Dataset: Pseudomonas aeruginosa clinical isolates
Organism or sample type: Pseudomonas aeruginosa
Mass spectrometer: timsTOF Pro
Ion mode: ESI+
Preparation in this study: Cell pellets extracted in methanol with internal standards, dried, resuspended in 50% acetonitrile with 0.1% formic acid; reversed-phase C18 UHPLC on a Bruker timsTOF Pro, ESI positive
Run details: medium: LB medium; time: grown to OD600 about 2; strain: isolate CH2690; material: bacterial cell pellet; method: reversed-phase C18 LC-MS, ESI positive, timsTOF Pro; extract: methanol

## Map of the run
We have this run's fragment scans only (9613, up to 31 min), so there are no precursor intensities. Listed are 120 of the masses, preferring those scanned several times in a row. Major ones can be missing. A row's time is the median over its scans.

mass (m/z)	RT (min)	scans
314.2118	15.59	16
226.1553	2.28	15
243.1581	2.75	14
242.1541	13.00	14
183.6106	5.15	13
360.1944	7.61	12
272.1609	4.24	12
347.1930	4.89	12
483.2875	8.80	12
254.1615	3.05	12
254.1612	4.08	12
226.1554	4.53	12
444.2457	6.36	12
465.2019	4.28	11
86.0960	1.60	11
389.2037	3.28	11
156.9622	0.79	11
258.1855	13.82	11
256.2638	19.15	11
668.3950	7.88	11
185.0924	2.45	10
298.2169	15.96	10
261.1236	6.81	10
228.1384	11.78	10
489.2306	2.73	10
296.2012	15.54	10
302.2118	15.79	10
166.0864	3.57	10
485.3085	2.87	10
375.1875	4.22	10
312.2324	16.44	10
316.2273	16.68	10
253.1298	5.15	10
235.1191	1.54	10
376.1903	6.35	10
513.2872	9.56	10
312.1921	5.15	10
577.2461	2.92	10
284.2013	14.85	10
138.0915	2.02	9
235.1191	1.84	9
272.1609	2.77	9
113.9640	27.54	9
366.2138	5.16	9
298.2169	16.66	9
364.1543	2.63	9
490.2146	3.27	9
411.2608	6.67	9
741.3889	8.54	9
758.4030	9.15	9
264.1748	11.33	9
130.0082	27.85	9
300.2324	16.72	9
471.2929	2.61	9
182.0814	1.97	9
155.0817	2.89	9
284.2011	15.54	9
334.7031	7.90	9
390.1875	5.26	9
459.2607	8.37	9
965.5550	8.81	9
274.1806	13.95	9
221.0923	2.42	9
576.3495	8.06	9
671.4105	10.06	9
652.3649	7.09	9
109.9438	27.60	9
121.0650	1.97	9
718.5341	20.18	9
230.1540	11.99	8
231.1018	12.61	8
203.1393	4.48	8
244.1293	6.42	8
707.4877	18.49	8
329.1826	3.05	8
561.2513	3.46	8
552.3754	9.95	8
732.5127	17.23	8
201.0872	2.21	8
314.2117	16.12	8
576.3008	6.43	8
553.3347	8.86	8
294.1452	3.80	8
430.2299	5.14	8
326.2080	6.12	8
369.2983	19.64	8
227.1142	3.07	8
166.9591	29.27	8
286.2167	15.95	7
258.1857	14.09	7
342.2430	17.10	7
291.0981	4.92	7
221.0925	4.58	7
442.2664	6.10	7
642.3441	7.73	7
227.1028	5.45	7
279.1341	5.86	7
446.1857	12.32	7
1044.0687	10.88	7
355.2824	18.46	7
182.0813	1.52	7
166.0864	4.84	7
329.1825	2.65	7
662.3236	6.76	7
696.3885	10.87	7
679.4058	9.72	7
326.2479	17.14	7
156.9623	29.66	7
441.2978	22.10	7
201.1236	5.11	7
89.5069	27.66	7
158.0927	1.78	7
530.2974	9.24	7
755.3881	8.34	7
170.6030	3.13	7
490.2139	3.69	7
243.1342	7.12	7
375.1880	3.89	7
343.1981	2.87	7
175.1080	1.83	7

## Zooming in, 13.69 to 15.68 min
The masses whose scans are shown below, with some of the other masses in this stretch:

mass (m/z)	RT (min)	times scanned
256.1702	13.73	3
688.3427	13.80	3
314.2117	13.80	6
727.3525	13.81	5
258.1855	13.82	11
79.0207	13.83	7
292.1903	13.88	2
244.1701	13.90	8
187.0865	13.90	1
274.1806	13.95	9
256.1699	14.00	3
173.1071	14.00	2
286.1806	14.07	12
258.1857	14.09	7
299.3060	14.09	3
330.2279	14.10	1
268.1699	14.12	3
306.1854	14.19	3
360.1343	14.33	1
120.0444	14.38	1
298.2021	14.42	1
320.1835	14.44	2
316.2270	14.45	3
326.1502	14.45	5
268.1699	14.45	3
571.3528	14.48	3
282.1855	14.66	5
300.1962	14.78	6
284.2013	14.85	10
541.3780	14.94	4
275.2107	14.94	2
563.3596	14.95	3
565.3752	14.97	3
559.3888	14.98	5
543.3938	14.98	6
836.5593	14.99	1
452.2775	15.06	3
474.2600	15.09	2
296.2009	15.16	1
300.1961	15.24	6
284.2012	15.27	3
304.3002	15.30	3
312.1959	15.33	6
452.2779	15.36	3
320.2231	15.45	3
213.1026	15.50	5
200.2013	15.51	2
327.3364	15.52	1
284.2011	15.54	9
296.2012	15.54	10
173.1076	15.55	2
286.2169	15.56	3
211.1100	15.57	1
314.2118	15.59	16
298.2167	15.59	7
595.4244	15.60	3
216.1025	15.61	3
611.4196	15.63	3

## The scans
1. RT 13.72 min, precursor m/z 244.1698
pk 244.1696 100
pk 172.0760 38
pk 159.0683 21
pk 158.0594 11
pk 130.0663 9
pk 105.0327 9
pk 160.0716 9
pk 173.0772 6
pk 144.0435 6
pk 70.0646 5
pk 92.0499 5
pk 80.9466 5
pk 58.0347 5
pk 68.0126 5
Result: C16H22NO+; most likely C16H21NO as [M+H]+. No structure assigned. A better scan would help confirm this. (p = 0.80).
Peak formulas, by exact mass:
244.1696: precursor
172.0760: C11H10NO+ (loss of C5H12)
159.0683: C10H9NO+•
158.0594: C10H8NO+ (loss of C6H14)
144.0435: C9H6NO+ (loss of C7H16)
105.0327: C7H5O+ (loss of C9H17N)
92.0499: C6H6N+ (loss of C10H16O)
70.0646: C4H8N+ (loss of C12H14O)
68.0126: C3H2NO+ (loss of C13H20)

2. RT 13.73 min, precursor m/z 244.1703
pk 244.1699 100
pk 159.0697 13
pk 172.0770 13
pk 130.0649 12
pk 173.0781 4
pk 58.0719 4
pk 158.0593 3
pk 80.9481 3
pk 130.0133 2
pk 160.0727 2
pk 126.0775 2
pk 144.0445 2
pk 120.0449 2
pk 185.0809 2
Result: Composition C16H22NO+; not identified further. A better scan would help confirm this.

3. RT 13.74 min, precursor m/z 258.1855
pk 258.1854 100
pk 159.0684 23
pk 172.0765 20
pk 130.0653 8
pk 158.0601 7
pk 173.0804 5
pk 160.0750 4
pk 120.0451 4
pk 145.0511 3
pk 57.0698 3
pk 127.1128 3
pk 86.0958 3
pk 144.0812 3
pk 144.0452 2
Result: Tentatively 2-n-octyl-4-hydroxyquinoline, CCCCCCCCc1cc(=O)c2ccccc2[nH]1 (C17H23NO, [M+H]+). (p = 0.64). Likely class: Quinolines and derivatives.
Peak formulas, by exact mass:
258.1854: precursor
172.0765: C11H10NO+ (loss of C6H14)
160.0750: C10H10NO+ (loss of C7H14)
159.0684: C10H9NO+•
158.0601: C10H8NO+ (loss of C7H16)
144.0812: C10H10N+ (loss of C7H14O)
144.0452: C9H6NO+ (loss of C8H18)
130.0653: C9H8N+ (loss of C8H16O)
127.1128: C8H15O+ (loss of C9H9N)
120.0451: C7H6NO+ (loss of C10H18)
86.0958: C5H12N+ (loss of C12H12O)
57.0698: C4H9+
Ranked candidates for C17H23NO [M+H]+:
2-n-octyl-4-hydroxyquinoline, CCCCCCCCc1cc(=O)c2ccccc2[nH]1: 0.64
2-(6-methylheptyl)-1H-quinolin-4-one, CC(C)CCCCCc1cc(=O)c2ccccc2[nH]1: 0.03
not listed: 0.33

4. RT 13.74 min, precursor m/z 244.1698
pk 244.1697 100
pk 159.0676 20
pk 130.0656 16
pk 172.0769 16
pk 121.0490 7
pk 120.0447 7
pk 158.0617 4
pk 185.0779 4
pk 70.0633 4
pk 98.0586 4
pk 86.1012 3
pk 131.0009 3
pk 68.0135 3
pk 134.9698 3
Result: C16H22NO+; most likely C16H21NO as [M+H]+. No structure assigned.

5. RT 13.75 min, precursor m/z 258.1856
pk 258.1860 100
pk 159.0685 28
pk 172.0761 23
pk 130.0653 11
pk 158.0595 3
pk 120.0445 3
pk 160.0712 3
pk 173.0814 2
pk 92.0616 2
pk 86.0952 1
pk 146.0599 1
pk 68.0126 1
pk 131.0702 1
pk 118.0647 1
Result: Tentatively 2-n-octyl-4-hydroxyquinoline, CCCCCCCCc1cc(=O)c2ccccc2[nH]1 (C17H23NO, [M+H]+). (p = 0.67). Likely class: Quinolines and derivatives.
Peak formulas, by exact mass:
258.1860: precursor
172.0761: C11H10NO+ (loss of C6H14)
159.0685: C10H9NO+•
158.0595: C10H8NO+ (loss of C7H16)
146.0599: C9H8NO+ (loss of C8H16)
130.0653: C9H8N+ (loss of C8H16O)
120.0445: C7H6NO+ (loss of C10H18)
118.0647: C8H8N+ (loss of C9H16O)
68.0126: C3H2NO+ (loss of C14H22)
Ranked candidates for C17H23NO [M+H]+:
2-n-octyl-4-hydroxyquinoline, CCCCCCCCc1cc(=O)c2ccccc2[nH]1: 0.67
2-(6-methylheptyl)-1H-quinolin-4-one, CC(C)CCCCCc1cc(=O)c2ccccc2[nH]1: 0.03
not listed: 0.30

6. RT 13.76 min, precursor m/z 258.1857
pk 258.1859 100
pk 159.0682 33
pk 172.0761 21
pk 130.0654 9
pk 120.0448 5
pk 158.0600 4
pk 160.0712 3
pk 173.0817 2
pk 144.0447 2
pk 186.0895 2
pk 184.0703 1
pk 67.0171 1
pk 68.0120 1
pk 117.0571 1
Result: Tentatively 2-n-octyl-4-hydroxyquinoline, CCCCCCCCc1cc(=O)c2ccccc2[nH]1 (C17H23NO, [M+H]+). (p = 0.68). Likely class: Quinolines and derivatives.
Peak formulas, by exact mass:
258.1859: precursor
172.0761: C11H10NO+ (loss of C6H14)
159.0682: C10H9NO+•
158.0600: C10H8NO+ (loss of C7H16)
144.0447: C9H6NO+ (loss of C8H18)
130.0654: C9H8N+ (loss of C8H16O)
120.0448: C7H6NO+ (loss of C10H18)
Ranked candidates for C17H23NO [M+H]+:
2-n-octyl-4-hydroxyquinoline, CCCCCCCCc1cc(=O)c2ccccc2[nH]1: 0.68
2-(6-methylheptyl)-1H-quinolin-4-one, CC(C)CCCCCc1cc(=O)c2ccccc2[nH]1: 0.03
not listed: 0.29

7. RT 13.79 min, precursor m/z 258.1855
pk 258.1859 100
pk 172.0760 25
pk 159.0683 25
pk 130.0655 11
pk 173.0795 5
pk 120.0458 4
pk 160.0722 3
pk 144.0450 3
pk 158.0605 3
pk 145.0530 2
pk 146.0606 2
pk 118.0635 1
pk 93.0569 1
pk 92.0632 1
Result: Tentatively 2-n-octyl-4-hydroxyquinoline, CCCCCCCCc1cc(=O)c2ccccc2[nH]1 (C17H23NO, [M+H]+). (p = 0.68). Likely class: Quinolines and derivatives.
Peak formulas, by exact mass:
258.1859: precursor
172.0760: C11H10NO+ (loss of C6H14)
159.0683: C10H9NO+•
158.0605: C10H8NO+ (loss of C7H16)
146.0606: C9H8NO+ (loss of C8H16)
144.0450: C9H6NO+ (loss of C8H18)
130.0655: C9H8N+ (loss of C8H16O)
Ranked candidates for C17H23NO [M+H]+:
2-n-octyl-4-hydroxyquinoline, CCCCCCCCc1cc(=O)c2ccccc2[nH]1: 0.68
2-(6-methylheptyl)-1H-quinolin-4-one, CC(C)CCCCCc1cc(=O)c2ccccc2[nH]1: 0.03
not listed: 0.29

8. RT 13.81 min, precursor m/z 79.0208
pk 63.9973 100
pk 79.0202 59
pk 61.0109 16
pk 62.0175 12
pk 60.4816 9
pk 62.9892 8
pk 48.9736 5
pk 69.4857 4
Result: [M+H]+ of C2H6OS, probably Dimethyl sulfoxide, C[S+](C)[O-]. (p = 0.78).
Peak formulas, by exact mass:
62.9892: CH3OS+ (loss of CH4)
61.0109: C2H5S+ (loss of H2O)
48.9736: HOS+ (loss of C2H6)
Ranked candidates for C2H6OS [M+H]+:
Dimethyl sulfoxide, C[S+](C)[O-]: 0.78
not listed: 0.22

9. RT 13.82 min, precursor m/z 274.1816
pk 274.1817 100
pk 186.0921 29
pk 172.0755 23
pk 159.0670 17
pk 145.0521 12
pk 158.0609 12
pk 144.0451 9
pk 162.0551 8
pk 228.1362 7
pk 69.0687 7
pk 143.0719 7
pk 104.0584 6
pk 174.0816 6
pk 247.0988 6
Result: C17H24NO2+; most likely C17H23NO2 as [M+H]+. No structure assigned. A better scan would help confirm this. (p = 0.89).
Peak formulas, by exact mass:
274.1817: precursor
186.0921: C12H12NO+ (loss of C5H12O)
172.0755: C11H10NO+ (loss of C6H14O)
162.0551: C9H8NO2+ (loss of C8H16)
159.0670: C10H9NO+•
158.0609: C10H8NO+ (loss of C7H16O)
145.0521: C9H7NO+•
144.0451: C9H6NO+ (loss of C8H18O)
Ranked candidates for C17H23NO2 [M+H]+:
2-(8-hydroxyoctyl)-1H-quinolin-4-one, O=c1cc(CCCCCCCCO)[nH]c2ccccc12: 0.16
2-heptyl-1-methoxy-4(1H)-quinolinone, CCCCCCCc1cc(=O)c2ccccc2n1OC: 0.08
not listed: 0.76

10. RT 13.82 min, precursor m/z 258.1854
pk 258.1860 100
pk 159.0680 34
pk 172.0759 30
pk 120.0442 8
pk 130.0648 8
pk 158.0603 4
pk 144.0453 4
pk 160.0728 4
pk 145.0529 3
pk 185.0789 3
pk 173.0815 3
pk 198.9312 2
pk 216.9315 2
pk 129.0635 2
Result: Tentatively 2-n-octyl-4-hydroxyquinoline, CCCCCCCCc1cc(=O)c2ccccc2[nH]1 (C17H23NO, [M+H]+). (p = 0.66). Likely class: Quinolines and derivatives.
Peak formulas, by exact mass:
258.1860: precursor
172.0759: C11H10NO+ (loss of C6H14)
159.0680: C10H9NO+•
158.0603: C10H8NO+ (loss of C7H16)
145.0529: C9H7NO+•
144.0453: C9H6NO+ (loss of C8H18)
130.0648: C9H8N+ (loss of C8H16O)
120.0442: C7H6NO+ (loss of C10H18)
Ranked candidates for C17H23NO [M+H]+:
2-n-octyl-4-hydroxyquinoline, CCCCCCCCc1cc(=O)c2ccccc2[nH]1: 0.66
2-(6-methylheptyl)-1H-quinolin-4-one, CC(C)CCCCCc1cc(=O)c2ccccc2[nH]1: 0.03
not listed: 0.31

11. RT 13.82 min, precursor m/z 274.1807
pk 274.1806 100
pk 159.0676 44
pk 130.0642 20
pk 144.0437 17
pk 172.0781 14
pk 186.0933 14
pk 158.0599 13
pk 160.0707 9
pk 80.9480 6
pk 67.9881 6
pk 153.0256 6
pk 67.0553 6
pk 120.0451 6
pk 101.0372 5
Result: C17H24NO2+; most likely C17H23NO2 as [M+H]+. No structure assigned.

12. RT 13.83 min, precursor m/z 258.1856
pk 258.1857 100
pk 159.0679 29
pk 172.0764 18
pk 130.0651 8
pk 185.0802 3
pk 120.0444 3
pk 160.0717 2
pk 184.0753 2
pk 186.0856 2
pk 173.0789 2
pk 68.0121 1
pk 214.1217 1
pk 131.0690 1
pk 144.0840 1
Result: Tentatively 2-n-octyl-4-hydroxyquinoline, CCCCCCCCc1cc(=O)c2ccccc2[nH]1 (C17H23NO, [M+H]+). (p = 0.59). Likely class: Quinolines and derivatives.
Peak formulas, by exact mass:
258.1857: precursor
172.0764: C11H10NO+ (loss of C6H14)
159.0679: C10H9NO+•
130.0651: C9H8N+ (loss of C8H16O)
120.0444: C7H6NO+ (loss of C10H18)
Ranked candidates for C17H23NO [M+H]+:
2-n-octyl-4-hydroxyquinoline, CCCCCCCCc1cc(=O)c2ccccc2[nH]1: 0.59
2-(6-methylheptyl)-1H-quinolin-4-one, CC(C)CCCCCc1cc(=O)c2ccccc2[nH]1: 0.05
2-(4-methylheptyl)-1H-quinolin-4-one, CCCC(C)CCCc1cc(=O)c2ccccc2[nH]1: 0.04
not listed: 0.32

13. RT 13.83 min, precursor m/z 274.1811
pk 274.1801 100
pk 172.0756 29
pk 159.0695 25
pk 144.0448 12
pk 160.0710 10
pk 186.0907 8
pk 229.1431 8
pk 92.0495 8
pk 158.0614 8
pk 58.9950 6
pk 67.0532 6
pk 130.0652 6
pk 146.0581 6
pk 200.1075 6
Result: C17H24NO2+; most likely C17H23NO2 as [M+H]+. No structure assigned.

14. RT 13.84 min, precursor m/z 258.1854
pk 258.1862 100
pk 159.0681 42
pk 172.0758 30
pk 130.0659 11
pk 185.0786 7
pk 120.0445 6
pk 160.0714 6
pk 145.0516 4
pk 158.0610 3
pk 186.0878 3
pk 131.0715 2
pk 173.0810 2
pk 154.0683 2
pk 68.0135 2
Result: Tentatively 2-n-octyl-4-hydroxyquinoline, CCCCCCCCc1cc(=O)c2ccccc2[nH]1 (C17H23NO, [M+H]+). (p = 0.67). Likely class: Quinolines and derivatives.
Peak formulas, by exact mass:
258.1862: precursor
172.0758: C11H10NO+ (loss of C6H14)
159.0681: C10H9NO+•
158.0610: C10H8NO+ (loss of C7H16)
130.0659: C9H8N+ (loss of C8H16O)
120.0445: C7H6NO+ (loss of C10H18)
68.0135: C3H2NO+ (loss of C14H22)
Ranked candidates for C17H23NO [M+H]+:
2-n-octyl-4-hydroxyquinoline, CCCCCCCCc1cc(=O)c2ccccc2[nH]1: 0.67
2-(6-methylheptyl)-1H-quinolin-4-one, CC(C)CCCCCc1cc(=O)c2ccccc2[nH]1: 0.03
not listed: 0.30

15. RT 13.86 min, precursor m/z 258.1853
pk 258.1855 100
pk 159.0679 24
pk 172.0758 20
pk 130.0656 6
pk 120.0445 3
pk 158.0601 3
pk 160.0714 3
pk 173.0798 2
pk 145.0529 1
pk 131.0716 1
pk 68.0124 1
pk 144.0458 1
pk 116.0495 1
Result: Tentatively 2-n-octyl-4-hydroxyquinoline, CCCCCCCCc1cc(=O)c2ccccc2[nH]1 (C17H23NO, [M+H]+). (p = 0.69). Likely class: Quinolines and derivatives.
Peak formulas, by exact mass:
258.1855: precursor
172.0758: C11H10NO+ (loss of C6H14)
159.0679: C10H9NO+•
158.0601: C10H8NO+ (loss of C7H16)
130.0656: C9H8N+ (loss of C8H16O)
120.0445: C7H6NO+ (loss of C10H18)
116.0495: C8H6N+ (loss of C9H18O)
68.0124: C3H2NO+ (loss of C14H22)
Ranked candidates for C17H23NO [M+H]+:
2-n-octyl-4-hydroxyquinoline, CCCCCCCCc1cc(=O)c2ccccc2[nH]1: 0.69
2-(6-methylheptyl)-1H-quinolin-4-one, CC(C)CCCCCc1cc(=O)c2ccccc2[nH]1: 0.03
not listed: 0.28

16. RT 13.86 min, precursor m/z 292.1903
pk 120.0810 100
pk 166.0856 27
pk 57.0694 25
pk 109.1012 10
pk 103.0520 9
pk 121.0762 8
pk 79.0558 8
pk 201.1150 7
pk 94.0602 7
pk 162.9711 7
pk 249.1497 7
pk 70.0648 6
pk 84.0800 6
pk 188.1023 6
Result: Tentatively Phe-C8:0, CCCCCCCC(=O)NC(Cc1ccccc1)C(=O)O (C17H25NO3, [M+H]+). (p = 0.67). Likely class: Carboxylic acids and derivatives.
Peak formulas, by exact mass:
249.1497: C15H21O3+ (loss of C2H5N)
166.0856: C9H12NO2+ (loss of C8H14O)
120.0810: C8H10N+ (loss of C9H16O3)
109.1012: C8H13+ (loss of C9H13NO3)
84.0800: C5H10N+
70.0648: C4H8N+
57.0694: C4H9+
Ranked candidates for C17H25NO3 [M+H]+:
Phe-C8:0, CCCCCCCC(=O)NC(Cc1ccccc1)C(=O)O: 0.67
not listed: 0.33

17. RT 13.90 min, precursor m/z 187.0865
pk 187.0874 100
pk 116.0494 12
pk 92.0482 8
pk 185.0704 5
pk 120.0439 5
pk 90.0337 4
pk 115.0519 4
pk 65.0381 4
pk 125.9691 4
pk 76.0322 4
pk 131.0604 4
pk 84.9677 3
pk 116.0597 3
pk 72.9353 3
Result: [M+H]+ of C11H10N2O, probably Deoxyvasicinone, O=c1c2ccccc2nc2n1CCC2.

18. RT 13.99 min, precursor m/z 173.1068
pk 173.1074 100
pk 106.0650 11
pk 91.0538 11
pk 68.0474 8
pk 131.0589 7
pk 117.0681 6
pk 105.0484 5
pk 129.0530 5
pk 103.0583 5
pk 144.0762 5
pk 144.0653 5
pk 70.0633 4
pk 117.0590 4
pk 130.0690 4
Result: Tentative composition C11H13N2+.

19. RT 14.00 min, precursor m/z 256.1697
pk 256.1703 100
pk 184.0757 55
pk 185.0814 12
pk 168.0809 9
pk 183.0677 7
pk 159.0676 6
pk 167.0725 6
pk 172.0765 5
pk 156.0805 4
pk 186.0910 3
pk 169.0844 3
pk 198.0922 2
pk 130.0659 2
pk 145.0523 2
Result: Appears at about the same time as scan 9, and together they fit one molecule, C17H23NO2, as [M+H]+ there and [M+H-H2O]+ here. From this scan alone: Ranked ion formulas (unconfirmed): C17H22NO+ 0.90. The first would be C17H21NO as [M+H]+. Under C17H22NO+: peaks explained: 198.0922 C13H12NO+, 186.0910 C12H12NO+, 184.0757 C12H10NO+, 172.0765 C11H10NO+, 168.0809 C12H10N+, 156.0805 C11H10N+.

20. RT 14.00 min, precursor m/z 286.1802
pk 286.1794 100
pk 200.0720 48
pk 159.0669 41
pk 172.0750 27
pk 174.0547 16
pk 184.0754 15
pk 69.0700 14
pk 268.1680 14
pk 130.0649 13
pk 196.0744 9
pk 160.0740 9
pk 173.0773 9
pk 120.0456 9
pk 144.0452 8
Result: By mass alone: 130.0649 C9H8N+, 69.0700 C5H9+. Often a marker: 130.0649 (indole methylene); isomers are possible.

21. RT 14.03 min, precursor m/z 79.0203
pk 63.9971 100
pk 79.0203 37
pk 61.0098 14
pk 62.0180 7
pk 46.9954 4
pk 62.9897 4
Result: Composition C2H7OS+; not identified further. (p = 0.91).
Peak formulas, by exact mass:
79.0203: precursor
61.0098: C2H5S+ (loss of H2O)
Ranked candidates for C2H6OS [M+H]+:
Dimethyl sulfoxide, C[S+](C)[O-]: 0.09
2-Mercaptoethanol, OCCS: 0.07
methylsulfanyloxymethane, COSC: 0.04
C=S(C)O: 0.04
1-sulfanylethanol, CC(O)S: 0.04
not listed: 0.72

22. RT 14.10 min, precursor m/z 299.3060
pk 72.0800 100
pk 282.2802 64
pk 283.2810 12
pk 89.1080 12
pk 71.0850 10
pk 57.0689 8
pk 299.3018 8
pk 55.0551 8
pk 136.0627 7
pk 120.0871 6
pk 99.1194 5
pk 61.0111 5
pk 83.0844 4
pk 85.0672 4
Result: [M+H]+ of C18H38N2O; a weak lead is N-(4-aminobutyl)tetradecanamide, CCCCCCCCCCCCCC(=O)NCCCCN or something close to it. A better scan would help confirm this. (p = 0.54).
Peak formulas, by exact mass:
282.2802: C18H36NO+ (loss of NH3)
89.1080: C4H13N2+
72.0800: C4H10N+
71.0850: C5H11+
55.0551: C4H7+

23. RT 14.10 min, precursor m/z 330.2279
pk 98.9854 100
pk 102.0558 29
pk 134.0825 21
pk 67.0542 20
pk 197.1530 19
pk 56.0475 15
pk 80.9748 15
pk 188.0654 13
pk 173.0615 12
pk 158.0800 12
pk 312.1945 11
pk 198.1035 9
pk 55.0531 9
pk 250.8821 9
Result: Tentative composition C17H32NO5+. A better scan would help confirm this. Some main peaks are unassigned, so the spectrum may be mixed.

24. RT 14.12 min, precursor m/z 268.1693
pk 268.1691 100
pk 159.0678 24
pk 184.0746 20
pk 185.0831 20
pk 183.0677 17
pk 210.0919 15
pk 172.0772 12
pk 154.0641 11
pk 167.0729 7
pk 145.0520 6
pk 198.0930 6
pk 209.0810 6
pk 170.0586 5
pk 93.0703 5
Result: By mass alone: 93.0703 C7H9+.

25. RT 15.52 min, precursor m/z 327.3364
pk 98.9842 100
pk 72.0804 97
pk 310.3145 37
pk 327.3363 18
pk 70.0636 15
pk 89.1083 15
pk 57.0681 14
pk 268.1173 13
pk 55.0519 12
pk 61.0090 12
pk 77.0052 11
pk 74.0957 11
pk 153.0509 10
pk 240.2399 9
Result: Composition C20H43N2O+; not identified further. A better scan would help confirm this.

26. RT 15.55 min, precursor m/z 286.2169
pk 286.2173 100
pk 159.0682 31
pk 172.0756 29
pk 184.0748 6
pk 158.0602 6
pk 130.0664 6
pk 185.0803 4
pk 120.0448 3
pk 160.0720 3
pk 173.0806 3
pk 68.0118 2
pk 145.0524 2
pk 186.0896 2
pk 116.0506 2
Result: [M+H]+ of C19H27NO; a weak lead is 2-Decyl-1H-quinolin-4-one, CCCCCCCCCCc1cc(=O)c2ccccc2[nH]1 or something close to it. (p = 0.59). Likely class: Quinolines and derivatives.
Peak formulas, by exact mass:
286.2173: precursor
172.0756: C11H10NO+ (loss of C8H18)
159.0682: C10H9NO+•
158.0602: C10H8NO+ (loss of C9H20)
120.0448: C7H6NO+ (loss of C12H22)

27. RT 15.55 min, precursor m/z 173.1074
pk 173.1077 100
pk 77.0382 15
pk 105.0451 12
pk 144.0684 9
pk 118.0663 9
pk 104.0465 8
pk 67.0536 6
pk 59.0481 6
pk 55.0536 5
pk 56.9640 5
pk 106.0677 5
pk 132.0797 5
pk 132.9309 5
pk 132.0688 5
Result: Composition C11H13N2+; not identified further.

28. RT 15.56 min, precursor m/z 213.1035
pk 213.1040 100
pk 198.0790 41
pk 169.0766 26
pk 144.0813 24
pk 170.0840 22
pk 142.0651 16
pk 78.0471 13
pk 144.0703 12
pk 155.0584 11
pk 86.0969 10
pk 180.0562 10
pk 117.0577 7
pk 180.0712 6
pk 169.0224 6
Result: By mass alone: 144.0813 C10H10N+, 142.0651 C10H8N+.

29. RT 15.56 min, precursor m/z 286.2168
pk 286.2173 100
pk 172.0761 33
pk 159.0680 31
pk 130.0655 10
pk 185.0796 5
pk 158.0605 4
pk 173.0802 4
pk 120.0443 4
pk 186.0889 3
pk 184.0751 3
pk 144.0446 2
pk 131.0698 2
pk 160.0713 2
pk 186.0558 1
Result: [M+H]+ of C19H27NO; a weak lead is 2-Decyl-1H-quinolin-4-one, CCCCCCCCCCc1cc(=O)c2ccccc2[nH]1 or something close to it. (p = 0.59). Likely class: Quinolines and derivatives.
Peak formulas, by exact mass:
286.2173: precursor
172.0761: C11H10NO+ (loss of C8H18)
159.0680: C10H9NO+•
158.0605: C10H8NO+ (loss of C9H20)
144.0446: C9H6NO+ (loss of C10H22)
130.0655: C9H8N+ (loss of C10H20O)
120.0443: C7H6NO+ (loss of C12H22)

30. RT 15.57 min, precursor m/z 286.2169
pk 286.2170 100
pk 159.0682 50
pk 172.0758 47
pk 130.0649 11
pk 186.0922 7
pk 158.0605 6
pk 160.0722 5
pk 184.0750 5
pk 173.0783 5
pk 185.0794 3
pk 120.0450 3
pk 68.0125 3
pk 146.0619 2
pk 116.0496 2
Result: [M+H]+ of C19H27NO; a weak lead is 2-Decyl-1H-quinolin-4-one, CCCCCCCCCCc1cc(=O)c2ccccc2[nH]1 or something close to it. (p = 0.59). Likely class: Quinolines and derivatives.
Peak formulas, by exact mass:
286.2170: precursor
186.0922: C12H12NO+ (loss of C7H16)
172.0758: C11H10NO+ (loss of C8H18)
159.0682: C10H9NO+•
158.0605: C10H8NO+ (loss of C9H20)
130.0649: C9H8N+ (loss of C10H20O)
120.0450: C7H6NO+ (loss of C12H22)
116.0496: C8H6N+ (loss of C11H22O)
68.0125: C3H2NO+

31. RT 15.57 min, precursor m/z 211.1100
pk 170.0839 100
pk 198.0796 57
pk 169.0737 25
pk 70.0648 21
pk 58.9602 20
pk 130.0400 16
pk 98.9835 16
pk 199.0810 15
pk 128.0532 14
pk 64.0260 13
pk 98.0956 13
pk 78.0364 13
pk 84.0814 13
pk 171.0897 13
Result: By mass alone: 84.0814 C5H10N+.

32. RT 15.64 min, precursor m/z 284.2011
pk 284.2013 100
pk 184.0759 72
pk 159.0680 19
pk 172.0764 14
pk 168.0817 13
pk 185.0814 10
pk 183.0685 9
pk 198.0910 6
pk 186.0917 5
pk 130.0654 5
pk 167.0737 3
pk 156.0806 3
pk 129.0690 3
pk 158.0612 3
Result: Ranked ion formulas (unconfirmed): C19H26NO+ 0.87. The first would be C19H25NO as [M+H]+. Under C19H26NO+: assigned ions: 198.0910 C13H12NO+, 186.0917 C12H12NO+, 184.0759 C12H10NO+, 172.0764 C11H10NO+, 168.0817 C12H10N+, 156.0806 C11H10N+, 130.0654 C9H8N+, 129.0690 C10H9+.

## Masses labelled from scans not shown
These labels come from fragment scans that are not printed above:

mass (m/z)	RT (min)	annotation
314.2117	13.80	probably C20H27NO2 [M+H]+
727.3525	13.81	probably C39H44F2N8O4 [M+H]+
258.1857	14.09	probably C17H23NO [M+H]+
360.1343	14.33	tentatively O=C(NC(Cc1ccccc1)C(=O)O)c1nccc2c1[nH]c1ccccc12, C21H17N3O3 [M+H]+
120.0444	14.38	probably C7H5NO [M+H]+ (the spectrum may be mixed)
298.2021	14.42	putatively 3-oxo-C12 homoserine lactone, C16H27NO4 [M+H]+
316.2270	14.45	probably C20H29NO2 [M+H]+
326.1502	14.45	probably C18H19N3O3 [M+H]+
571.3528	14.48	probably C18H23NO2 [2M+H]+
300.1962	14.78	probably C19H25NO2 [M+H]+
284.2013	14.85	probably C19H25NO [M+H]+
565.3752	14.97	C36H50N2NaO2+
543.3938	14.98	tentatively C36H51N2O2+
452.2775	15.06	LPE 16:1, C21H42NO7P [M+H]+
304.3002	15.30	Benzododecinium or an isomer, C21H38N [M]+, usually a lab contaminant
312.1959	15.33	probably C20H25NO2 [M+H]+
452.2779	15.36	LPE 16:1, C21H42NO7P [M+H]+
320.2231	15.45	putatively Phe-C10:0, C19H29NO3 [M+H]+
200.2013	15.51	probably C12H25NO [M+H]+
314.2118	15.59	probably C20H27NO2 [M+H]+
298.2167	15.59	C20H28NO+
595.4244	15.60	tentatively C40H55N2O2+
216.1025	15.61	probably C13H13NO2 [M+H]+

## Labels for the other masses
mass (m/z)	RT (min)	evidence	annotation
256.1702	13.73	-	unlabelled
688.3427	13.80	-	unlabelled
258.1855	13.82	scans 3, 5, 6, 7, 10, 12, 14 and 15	tentatively 2-n-octyl-4-hydroxyquinoline, C17H23NO [M+H]+
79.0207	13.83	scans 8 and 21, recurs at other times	likely Dimethyl sulfoxide, C2H6OS [M+H]+, usually a lab contaminant (perhaps background, or a peak's tail)
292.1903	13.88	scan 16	tentatively Phe-C8:0, C17H25NO3 [M+H]+
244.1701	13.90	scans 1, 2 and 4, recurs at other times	probably C16H21NO [M+H]+ (perhaps background, or a peak's tail)
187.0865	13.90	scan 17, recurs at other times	likely Deoxyvasicinone, C11H10N2O [M+H]+ (perhaps background, or a peak's tail)
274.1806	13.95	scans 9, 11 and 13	probably C17H23NO2 [M+H]+
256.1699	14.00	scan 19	unlabelled
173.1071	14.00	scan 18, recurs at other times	tentatively C11H13N2+ (perhaps background, or a peak's tail)
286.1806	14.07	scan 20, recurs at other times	unlabelled (perhaps background, or a peak's tail)
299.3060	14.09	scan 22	tentatively N-(4-aminobutyl)tetradecanamide or an isomer, C18H38N2O [M+H]+
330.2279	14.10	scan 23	tentatively C17H32NO5+ (the spectrum may be mixed)
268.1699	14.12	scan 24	unlabelled
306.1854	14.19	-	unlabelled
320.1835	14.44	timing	probably [M+Na]+ of the molecule that gives 298.2021 (putatively 3-oxo-C12 homoserine lactone)
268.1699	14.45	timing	probably [M+H-H2O]+ of the molecule that gives 571.3528 (C18H23NO2)
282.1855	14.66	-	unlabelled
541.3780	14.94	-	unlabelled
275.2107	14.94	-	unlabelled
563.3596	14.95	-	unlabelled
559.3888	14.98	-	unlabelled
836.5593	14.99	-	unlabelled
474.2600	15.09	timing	probably [M+Na]+ of the molecule that gives 452.2775 (LPE 16:1)
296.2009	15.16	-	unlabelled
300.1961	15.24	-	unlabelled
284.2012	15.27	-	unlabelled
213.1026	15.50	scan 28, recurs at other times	unlabelled (perhaps background, or a peak's tail)
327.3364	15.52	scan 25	probably C20H43N2O+
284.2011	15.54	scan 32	unlabelled
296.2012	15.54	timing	probably [M+H-H2O]+ of the molecule that gives 314.2118 (C20H27NO2)
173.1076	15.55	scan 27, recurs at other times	probably C11H13N2+ (perhaps background, or a peak's tail)
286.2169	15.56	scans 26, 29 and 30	tentatively 2-Decyl-1H-quinolin-4-one or an isomer, C19H27NO [M+H]+
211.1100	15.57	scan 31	unlabelled
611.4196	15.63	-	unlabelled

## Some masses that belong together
- At 14.42 min, 2 masses probably come from one molecule, putatively 3-oxo-C12 homoserine lactone (C16H27NO4): 298.2021 [M+H]+ and 320.1835 [M+Na]+.
- At 14.48 min, 2 masses probably come from one molecule, C18H23NO2: 571.3528 [2M+H]+ and 268.1699 [M+H-H2O]+.
- At 15.06 min, 2 masses probably come from one molecule, LPE 16:1 (C21H42NO7P): 452.2775 [M+H]+ and 474.2600 [M+Na]+.
- At 15.59 min, 2 masses probably come from one molecule, C20H27NO2: 314.2118 [M+H]+ and 296.2012 [M+H-H2O]+.